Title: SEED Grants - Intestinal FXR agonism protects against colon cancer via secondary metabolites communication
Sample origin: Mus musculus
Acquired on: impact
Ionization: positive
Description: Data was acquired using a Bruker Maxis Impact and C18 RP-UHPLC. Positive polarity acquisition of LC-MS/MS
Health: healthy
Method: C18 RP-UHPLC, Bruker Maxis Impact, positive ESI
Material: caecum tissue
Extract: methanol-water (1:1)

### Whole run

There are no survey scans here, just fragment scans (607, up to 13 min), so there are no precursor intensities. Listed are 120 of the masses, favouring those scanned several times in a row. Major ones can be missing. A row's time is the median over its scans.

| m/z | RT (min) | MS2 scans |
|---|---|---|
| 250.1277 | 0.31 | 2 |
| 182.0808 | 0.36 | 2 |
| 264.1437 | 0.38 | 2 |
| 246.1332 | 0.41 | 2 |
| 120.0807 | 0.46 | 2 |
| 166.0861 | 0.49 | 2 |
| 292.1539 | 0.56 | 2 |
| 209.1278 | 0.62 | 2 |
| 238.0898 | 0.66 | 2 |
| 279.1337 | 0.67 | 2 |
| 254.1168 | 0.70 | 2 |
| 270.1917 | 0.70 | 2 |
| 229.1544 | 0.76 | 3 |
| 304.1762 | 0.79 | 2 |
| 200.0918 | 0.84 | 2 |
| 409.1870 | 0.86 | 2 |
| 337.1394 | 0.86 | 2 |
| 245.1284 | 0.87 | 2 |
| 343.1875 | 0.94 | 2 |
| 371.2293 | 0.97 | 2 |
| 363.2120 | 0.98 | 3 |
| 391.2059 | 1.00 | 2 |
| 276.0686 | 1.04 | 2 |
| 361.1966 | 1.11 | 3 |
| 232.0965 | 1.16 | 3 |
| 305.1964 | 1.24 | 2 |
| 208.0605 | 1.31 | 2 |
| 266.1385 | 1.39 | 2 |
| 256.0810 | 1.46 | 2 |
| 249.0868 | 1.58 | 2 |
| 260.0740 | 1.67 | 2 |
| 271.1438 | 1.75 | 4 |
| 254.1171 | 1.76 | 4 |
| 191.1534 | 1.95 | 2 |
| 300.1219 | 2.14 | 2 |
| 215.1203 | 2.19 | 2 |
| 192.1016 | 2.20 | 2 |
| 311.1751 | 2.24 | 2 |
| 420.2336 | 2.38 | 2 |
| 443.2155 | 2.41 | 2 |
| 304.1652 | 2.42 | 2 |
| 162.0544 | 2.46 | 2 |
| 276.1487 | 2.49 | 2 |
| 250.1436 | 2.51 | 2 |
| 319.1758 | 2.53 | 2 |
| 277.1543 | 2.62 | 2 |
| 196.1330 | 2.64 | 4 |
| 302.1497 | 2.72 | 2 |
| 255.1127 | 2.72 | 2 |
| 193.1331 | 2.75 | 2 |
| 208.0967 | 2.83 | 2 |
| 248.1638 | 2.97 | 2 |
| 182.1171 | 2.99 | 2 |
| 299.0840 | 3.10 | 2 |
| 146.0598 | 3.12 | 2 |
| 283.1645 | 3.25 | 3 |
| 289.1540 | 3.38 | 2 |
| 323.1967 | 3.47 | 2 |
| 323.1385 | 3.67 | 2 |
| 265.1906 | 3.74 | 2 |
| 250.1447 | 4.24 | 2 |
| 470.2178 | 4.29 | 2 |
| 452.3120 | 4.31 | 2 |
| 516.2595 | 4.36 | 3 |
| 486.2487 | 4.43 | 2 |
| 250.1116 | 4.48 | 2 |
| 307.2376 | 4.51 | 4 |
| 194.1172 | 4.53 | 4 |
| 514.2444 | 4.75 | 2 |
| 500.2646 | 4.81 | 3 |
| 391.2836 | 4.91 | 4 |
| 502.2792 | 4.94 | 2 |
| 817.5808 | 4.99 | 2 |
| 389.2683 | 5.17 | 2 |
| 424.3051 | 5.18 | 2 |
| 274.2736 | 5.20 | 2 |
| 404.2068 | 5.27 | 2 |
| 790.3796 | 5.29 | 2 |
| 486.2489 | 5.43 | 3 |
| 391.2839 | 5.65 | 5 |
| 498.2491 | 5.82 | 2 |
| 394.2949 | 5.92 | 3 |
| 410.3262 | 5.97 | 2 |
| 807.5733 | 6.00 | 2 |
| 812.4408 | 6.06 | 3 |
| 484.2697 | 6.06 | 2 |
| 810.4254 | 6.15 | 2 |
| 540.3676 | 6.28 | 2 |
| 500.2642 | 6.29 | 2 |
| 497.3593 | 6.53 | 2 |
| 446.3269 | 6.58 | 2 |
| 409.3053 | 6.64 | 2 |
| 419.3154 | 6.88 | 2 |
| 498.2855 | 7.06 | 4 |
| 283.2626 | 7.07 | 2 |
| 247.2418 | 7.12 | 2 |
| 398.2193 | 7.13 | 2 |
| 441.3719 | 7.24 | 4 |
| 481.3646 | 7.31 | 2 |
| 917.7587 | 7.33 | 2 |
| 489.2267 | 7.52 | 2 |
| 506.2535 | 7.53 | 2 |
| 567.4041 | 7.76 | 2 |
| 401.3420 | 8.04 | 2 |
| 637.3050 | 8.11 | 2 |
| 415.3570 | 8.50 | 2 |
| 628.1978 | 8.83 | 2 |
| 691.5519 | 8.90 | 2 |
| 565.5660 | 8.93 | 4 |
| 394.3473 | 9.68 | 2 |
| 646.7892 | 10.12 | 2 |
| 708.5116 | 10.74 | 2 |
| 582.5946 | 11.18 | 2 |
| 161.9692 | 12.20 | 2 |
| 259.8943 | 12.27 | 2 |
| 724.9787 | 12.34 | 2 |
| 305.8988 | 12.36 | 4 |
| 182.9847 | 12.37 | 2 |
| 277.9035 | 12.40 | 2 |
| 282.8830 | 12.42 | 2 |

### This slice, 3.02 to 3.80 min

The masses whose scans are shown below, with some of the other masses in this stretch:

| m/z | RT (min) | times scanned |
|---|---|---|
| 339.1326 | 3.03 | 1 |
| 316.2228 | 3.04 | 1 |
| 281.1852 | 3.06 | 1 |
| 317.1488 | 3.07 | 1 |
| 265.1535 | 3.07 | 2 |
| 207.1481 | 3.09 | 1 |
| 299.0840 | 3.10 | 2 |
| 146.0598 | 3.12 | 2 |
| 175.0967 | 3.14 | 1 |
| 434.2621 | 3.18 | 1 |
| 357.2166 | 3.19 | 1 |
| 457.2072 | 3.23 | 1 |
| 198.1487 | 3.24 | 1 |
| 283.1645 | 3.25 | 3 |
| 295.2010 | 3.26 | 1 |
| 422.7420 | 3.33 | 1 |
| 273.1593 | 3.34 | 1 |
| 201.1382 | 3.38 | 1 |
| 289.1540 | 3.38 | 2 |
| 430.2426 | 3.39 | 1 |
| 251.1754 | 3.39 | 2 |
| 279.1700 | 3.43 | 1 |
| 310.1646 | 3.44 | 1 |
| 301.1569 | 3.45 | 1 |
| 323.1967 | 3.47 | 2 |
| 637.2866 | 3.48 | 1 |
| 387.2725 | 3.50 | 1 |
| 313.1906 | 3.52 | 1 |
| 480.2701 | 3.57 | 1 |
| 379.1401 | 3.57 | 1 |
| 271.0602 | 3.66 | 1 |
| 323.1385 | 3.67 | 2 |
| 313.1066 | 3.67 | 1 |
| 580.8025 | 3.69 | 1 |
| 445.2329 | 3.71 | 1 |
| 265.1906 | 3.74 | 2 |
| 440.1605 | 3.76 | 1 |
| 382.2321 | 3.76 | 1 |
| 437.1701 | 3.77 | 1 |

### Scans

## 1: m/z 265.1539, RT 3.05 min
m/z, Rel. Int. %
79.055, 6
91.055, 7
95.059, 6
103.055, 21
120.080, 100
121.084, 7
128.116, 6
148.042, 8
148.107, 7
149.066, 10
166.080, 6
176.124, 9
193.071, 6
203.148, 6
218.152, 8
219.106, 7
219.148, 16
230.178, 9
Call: Neutral losses: CH2O2 to 219.148. Ion C14H21N2O3+, likely [M+H]+ of C14H20N2O3; structure open. Estimated probability 0.76. Class: Carboxylic acids and derivatives.

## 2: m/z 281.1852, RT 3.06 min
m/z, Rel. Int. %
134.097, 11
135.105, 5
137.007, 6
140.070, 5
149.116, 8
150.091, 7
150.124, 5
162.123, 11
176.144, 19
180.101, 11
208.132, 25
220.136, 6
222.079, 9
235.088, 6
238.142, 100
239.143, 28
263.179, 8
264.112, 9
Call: Best ion formula, uncertain: C15H25N2O3+.

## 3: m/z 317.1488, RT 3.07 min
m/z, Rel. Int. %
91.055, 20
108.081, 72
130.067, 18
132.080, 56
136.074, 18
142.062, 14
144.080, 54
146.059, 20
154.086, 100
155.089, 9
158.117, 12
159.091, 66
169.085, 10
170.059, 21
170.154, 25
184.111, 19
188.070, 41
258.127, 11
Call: Ion C17H21N2O4+, likely [M+H]+ of C17H20N2O4; structure open. Estimated probability 0.89.
Candidates for C17H20N2O4 [M+H]+, with the chance of each:
  CCC(C)C(=O)C(=O)NC(Cc1c[nH]c2ccccc12)C(=O)O: 0.07
  CC(=O)CCCC(=O)NC(Cc1c[nH]c2ccccc12)C(=O)O (in silico): 0.07
  CCC(=O)CCC(=O)NC(Cc1c[nH]c2ccccc12)C(=O)O (in silico): 0.04
  something else: 0.82

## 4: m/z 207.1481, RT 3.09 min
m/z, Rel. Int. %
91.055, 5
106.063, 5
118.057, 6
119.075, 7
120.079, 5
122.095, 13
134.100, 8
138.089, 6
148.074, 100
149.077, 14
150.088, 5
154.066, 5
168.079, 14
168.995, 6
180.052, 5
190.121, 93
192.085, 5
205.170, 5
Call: Neutral losses: C3H9N to 148.074. Best ion formula, uncertain: C12H19N2O+. The call may need more than this one scan.

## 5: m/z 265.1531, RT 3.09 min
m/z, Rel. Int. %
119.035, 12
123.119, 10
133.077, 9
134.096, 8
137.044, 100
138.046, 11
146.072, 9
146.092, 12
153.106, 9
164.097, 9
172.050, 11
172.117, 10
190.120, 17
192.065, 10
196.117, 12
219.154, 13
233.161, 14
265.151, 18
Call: Best ion formula, uncertain: C14H21N2O3+. This scan alone may not settle the call. Much of the strong signal is not assigned to this ion.

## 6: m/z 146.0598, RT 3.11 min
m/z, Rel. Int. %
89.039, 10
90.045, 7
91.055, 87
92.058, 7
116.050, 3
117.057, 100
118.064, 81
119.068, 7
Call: Ion formula C9H8NO+; adduct and structure open. Estimated probability 1.00.

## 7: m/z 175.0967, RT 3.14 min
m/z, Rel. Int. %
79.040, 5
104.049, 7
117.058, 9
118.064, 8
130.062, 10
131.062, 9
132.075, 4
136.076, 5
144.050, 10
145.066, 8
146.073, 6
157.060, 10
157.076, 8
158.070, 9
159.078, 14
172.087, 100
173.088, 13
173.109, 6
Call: Fragments with one fitting formula: 104.049 C7H6N+.

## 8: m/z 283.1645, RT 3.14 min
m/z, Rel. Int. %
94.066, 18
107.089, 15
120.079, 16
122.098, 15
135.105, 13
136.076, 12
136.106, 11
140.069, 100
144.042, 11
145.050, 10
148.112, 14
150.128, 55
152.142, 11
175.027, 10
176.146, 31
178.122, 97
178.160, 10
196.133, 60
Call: Best ion formula, uncertain: C14H23N2O4+. Another ion of the same compound would help confirm this. Estimated probability 0.53.

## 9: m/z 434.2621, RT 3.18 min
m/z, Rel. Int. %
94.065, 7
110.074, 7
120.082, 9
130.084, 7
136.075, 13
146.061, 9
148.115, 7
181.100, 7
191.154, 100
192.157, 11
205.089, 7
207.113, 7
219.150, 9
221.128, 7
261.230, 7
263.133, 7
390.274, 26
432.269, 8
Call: Fragments with one fitting formula: 136.075 C8H10NO+, 94.065 C6H8N+.

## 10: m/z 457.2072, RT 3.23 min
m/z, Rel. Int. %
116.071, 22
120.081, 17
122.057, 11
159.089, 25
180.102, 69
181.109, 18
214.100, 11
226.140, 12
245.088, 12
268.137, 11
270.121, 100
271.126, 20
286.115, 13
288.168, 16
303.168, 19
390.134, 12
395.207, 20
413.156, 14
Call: Best ion formula, uncertain: C23H29N4O6+. Estimated probability 0.52.

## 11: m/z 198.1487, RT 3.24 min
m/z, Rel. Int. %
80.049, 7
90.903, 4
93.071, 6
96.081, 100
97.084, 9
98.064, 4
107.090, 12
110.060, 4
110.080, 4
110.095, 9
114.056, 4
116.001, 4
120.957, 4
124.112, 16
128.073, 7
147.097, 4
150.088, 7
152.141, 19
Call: Ion formula C11H20NO2+; adduct and structure open. Estimated probability 0.99.

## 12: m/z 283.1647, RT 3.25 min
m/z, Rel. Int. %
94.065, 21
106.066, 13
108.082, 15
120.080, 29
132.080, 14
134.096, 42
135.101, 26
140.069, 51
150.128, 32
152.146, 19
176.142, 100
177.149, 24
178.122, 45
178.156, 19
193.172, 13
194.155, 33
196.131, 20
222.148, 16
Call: Best ion formula, uncertain: C14H23N2O4+. The call may need more than this one scan. Estimated probability 0.53.

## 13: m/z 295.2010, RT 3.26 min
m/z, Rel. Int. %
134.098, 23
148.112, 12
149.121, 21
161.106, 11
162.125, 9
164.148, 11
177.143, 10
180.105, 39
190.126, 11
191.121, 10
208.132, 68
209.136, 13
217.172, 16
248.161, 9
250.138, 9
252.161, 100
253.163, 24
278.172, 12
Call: Ion C16H27N2O3+, likely [M+H]+ of C16H26N2O3; structure open.

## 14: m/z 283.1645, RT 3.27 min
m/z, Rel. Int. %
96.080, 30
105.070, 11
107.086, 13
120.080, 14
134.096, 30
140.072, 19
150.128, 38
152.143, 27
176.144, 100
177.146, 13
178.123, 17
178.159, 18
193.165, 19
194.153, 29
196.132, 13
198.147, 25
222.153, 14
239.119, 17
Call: Fragments with one fitting formula: 152.143 C10H18N+, 105.070 C8H9+, 96.080 C6H10N+.

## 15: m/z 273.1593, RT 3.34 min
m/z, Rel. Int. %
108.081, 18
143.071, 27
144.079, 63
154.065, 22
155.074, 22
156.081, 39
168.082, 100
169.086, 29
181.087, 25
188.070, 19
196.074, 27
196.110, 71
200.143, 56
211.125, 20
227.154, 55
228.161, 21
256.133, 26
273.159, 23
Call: Neutral losses: NH3 to 256.133, CH2O2 to 227.154. Best ion formula, uncertain: C16H21N2O2+. The call may need more than this one scan. Estimated probability 0.58.

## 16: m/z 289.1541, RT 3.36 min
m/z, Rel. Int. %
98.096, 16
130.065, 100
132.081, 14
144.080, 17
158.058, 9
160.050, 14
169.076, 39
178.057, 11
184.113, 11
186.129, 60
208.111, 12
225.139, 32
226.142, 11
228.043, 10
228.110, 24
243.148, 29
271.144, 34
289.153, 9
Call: Neutral losses: H2O to 271.144, CH2O2 to 243.148, CH2O2 + H2O to 225.139. Ion C16H21N2O3+, likely [M+H]+ of C16H20N2O3; structure open. Estimated probability 0.90.

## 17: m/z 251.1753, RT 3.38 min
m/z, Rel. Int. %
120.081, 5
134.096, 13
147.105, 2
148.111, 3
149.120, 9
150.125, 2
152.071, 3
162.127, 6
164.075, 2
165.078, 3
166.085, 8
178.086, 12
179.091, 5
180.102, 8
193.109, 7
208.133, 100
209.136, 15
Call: Fragments with one fitting formula: 162.127 C11H16N+, 134.096 C9H12N+. Ranked ion formulas (unconfirmed): C14H23N2O2+ 0.37.

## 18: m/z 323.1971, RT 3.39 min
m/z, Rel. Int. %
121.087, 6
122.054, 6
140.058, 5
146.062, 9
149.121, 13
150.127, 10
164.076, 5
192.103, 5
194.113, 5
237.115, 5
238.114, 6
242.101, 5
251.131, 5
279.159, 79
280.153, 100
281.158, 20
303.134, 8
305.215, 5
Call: Fragments with one fitting formula: 150.127 C10H16N+. Ranked ion formulas (unconfirmed): C17H27N2O4+ 0.31.

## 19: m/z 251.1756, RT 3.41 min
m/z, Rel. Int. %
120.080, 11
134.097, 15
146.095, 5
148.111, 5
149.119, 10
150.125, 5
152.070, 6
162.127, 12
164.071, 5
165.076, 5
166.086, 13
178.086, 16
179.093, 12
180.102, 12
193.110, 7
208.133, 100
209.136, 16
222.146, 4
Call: Fragments with one fitting formula: 166.086 C9H12NO2+, 134.097 C9H12N+, 120.080 C8H10N+. Ranked ion formulas (unconfirmed): C14H23N2O2+ 0.24.

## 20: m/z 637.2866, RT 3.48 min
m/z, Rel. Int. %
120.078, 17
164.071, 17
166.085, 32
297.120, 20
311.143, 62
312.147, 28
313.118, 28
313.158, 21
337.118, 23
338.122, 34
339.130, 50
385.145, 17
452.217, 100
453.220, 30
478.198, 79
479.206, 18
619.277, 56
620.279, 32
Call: Ion C33H41N4O9+, likely [M+H]+ of C33H40N4O9; structure open. Estimated probability 0.90.
Candidates for C33H40N4O9 [M+H]+, with the chance of each:
  CC1=C(CCC(=O)O)C(=Cc2[nH]c(CC3NC(=O)C(C(O)CO)=C3C)c(C)c2CCC(=O)O)N=C1C=C1NC(=O)C(C)=C1CCO (in silico): 0.06
  Cc1c(C=O)[nH]c(Cc2[nH]c3c(c2C)C(=O)C(C(=O)O)C3c2[nH]c(CC3NC(=O)C(CO)C3C)c(C)c2CCC(=O)O)c1CCO (in silico): 0.04
  something else: 0.90

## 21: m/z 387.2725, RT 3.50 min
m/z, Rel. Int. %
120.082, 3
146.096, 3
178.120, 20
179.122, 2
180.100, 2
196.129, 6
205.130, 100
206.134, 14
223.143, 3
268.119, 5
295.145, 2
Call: Ion formula C20H36N4NaO2+; adduct and structure open. Estimated probability 0.98.

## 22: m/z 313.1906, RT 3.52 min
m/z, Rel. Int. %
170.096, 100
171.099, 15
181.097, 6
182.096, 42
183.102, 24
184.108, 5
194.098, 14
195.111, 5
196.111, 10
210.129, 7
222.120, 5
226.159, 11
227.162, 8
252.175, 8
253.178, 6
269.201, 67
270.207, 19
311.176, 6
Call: Ion formula C19H25N2O2+; adduct and structure open. Estimated probability 0.93.

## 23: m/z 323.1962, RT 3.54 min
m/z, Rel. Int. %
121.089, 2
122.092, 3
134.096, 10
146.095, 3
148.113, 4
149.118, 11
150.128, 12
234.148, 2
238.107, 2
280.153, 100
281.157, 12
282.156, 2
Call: Ion C17H27N2O4+, likely [M+H]+ of C17H26N2O4; structure open. This scan alone may not settle the call. Estimated probability 0.73.

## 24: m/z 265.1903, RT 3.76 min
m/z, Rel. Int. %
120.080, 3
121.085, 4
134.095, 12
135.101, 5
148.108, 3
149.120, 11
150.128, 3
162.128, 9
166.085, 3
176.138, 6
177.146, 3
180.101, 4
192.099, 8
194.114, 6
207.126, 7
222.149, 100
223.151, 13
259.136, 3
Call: Ion formula C15H25N2O2+; adduct and structure open. Estimated probability 0.99.

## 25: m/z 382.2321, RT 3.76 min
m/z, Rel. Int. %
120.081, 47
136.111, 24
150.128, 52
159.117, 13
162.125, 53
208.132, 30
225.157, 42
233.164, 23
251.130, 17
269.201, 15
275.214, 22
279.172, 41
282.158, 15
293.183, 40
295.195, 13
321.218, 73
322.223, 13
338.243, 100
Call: Neutral losses: CO2 to 338.243. Fragments with one fitting formula: 159.117 C12H15+, 150.128 C10H16N+.

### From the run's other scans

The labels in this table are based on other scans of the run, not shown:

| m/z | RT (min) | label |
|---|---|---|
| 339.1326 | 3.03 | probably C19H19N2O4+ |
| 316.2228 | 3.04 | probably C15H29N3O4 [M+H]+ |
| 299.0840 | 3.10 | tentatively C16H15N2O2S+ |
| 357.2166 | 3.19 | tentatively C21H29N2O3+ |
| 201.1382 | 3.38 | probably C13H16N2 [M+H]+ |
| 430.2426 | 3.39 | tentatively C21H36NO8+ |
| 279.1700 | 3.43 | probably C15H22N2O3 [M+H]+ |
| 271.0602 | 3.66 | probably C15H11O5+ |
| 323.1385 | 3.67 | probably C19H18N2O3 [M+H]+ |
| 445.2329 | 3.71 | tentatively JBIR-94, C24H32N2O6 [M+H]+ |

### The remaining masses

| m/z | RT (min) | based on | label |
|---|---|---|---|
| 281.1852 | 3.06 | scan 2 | tentatively C15H25N2O3+ |
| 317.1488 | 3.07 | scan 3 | probably C17H20N2O4 [M+H]+ |
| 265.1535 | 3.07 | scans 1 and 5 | probably C14H20N2O3 [M+H]+ |
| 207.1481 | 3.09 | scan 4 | tentatively C12H19N2O+ |
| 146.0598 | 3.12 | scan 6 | C9H8NO+ |
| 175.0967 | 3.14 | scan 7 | unknown |
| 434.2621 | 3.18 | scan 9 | unknown |
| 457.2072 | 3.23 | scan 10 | tentatively C23H29N4O6+ |
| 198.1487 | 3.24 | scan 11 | C11H20NO2+ |
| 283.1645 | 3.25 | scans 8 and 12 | tentatively C14H23N2O4+ |
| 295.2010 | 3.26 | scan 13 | probably C16H26N2O3 [M+H]+ |
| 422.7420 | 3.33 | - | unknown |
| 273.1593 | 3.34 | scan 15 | tentatively C16H21N2O2+ |
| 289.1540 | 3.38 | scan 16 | probably C16H20N2O3 [M+H]+ |
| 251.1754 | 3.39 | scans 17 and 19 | unknown |
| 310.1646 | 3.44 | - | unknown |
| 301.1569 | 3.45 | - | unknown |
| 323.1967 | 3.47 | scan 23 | probably C17H26N2O4 [M+H]+ |
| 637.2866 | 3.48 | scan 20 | probably C33H40N4O9 [M+H]+ |
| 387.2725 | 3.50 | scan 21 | C20H36N4NaO2+ |
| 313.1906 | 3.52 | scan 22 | C19H25N2O2+ |
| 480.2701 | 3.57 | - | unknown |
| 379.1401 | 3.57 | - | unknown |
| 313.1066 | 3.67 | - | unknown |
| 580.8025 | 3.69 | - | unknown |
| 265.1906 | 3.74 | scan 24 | C15H25N2O2+ |
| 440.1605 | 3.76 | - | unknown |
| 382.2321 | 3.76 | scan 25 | unknown |
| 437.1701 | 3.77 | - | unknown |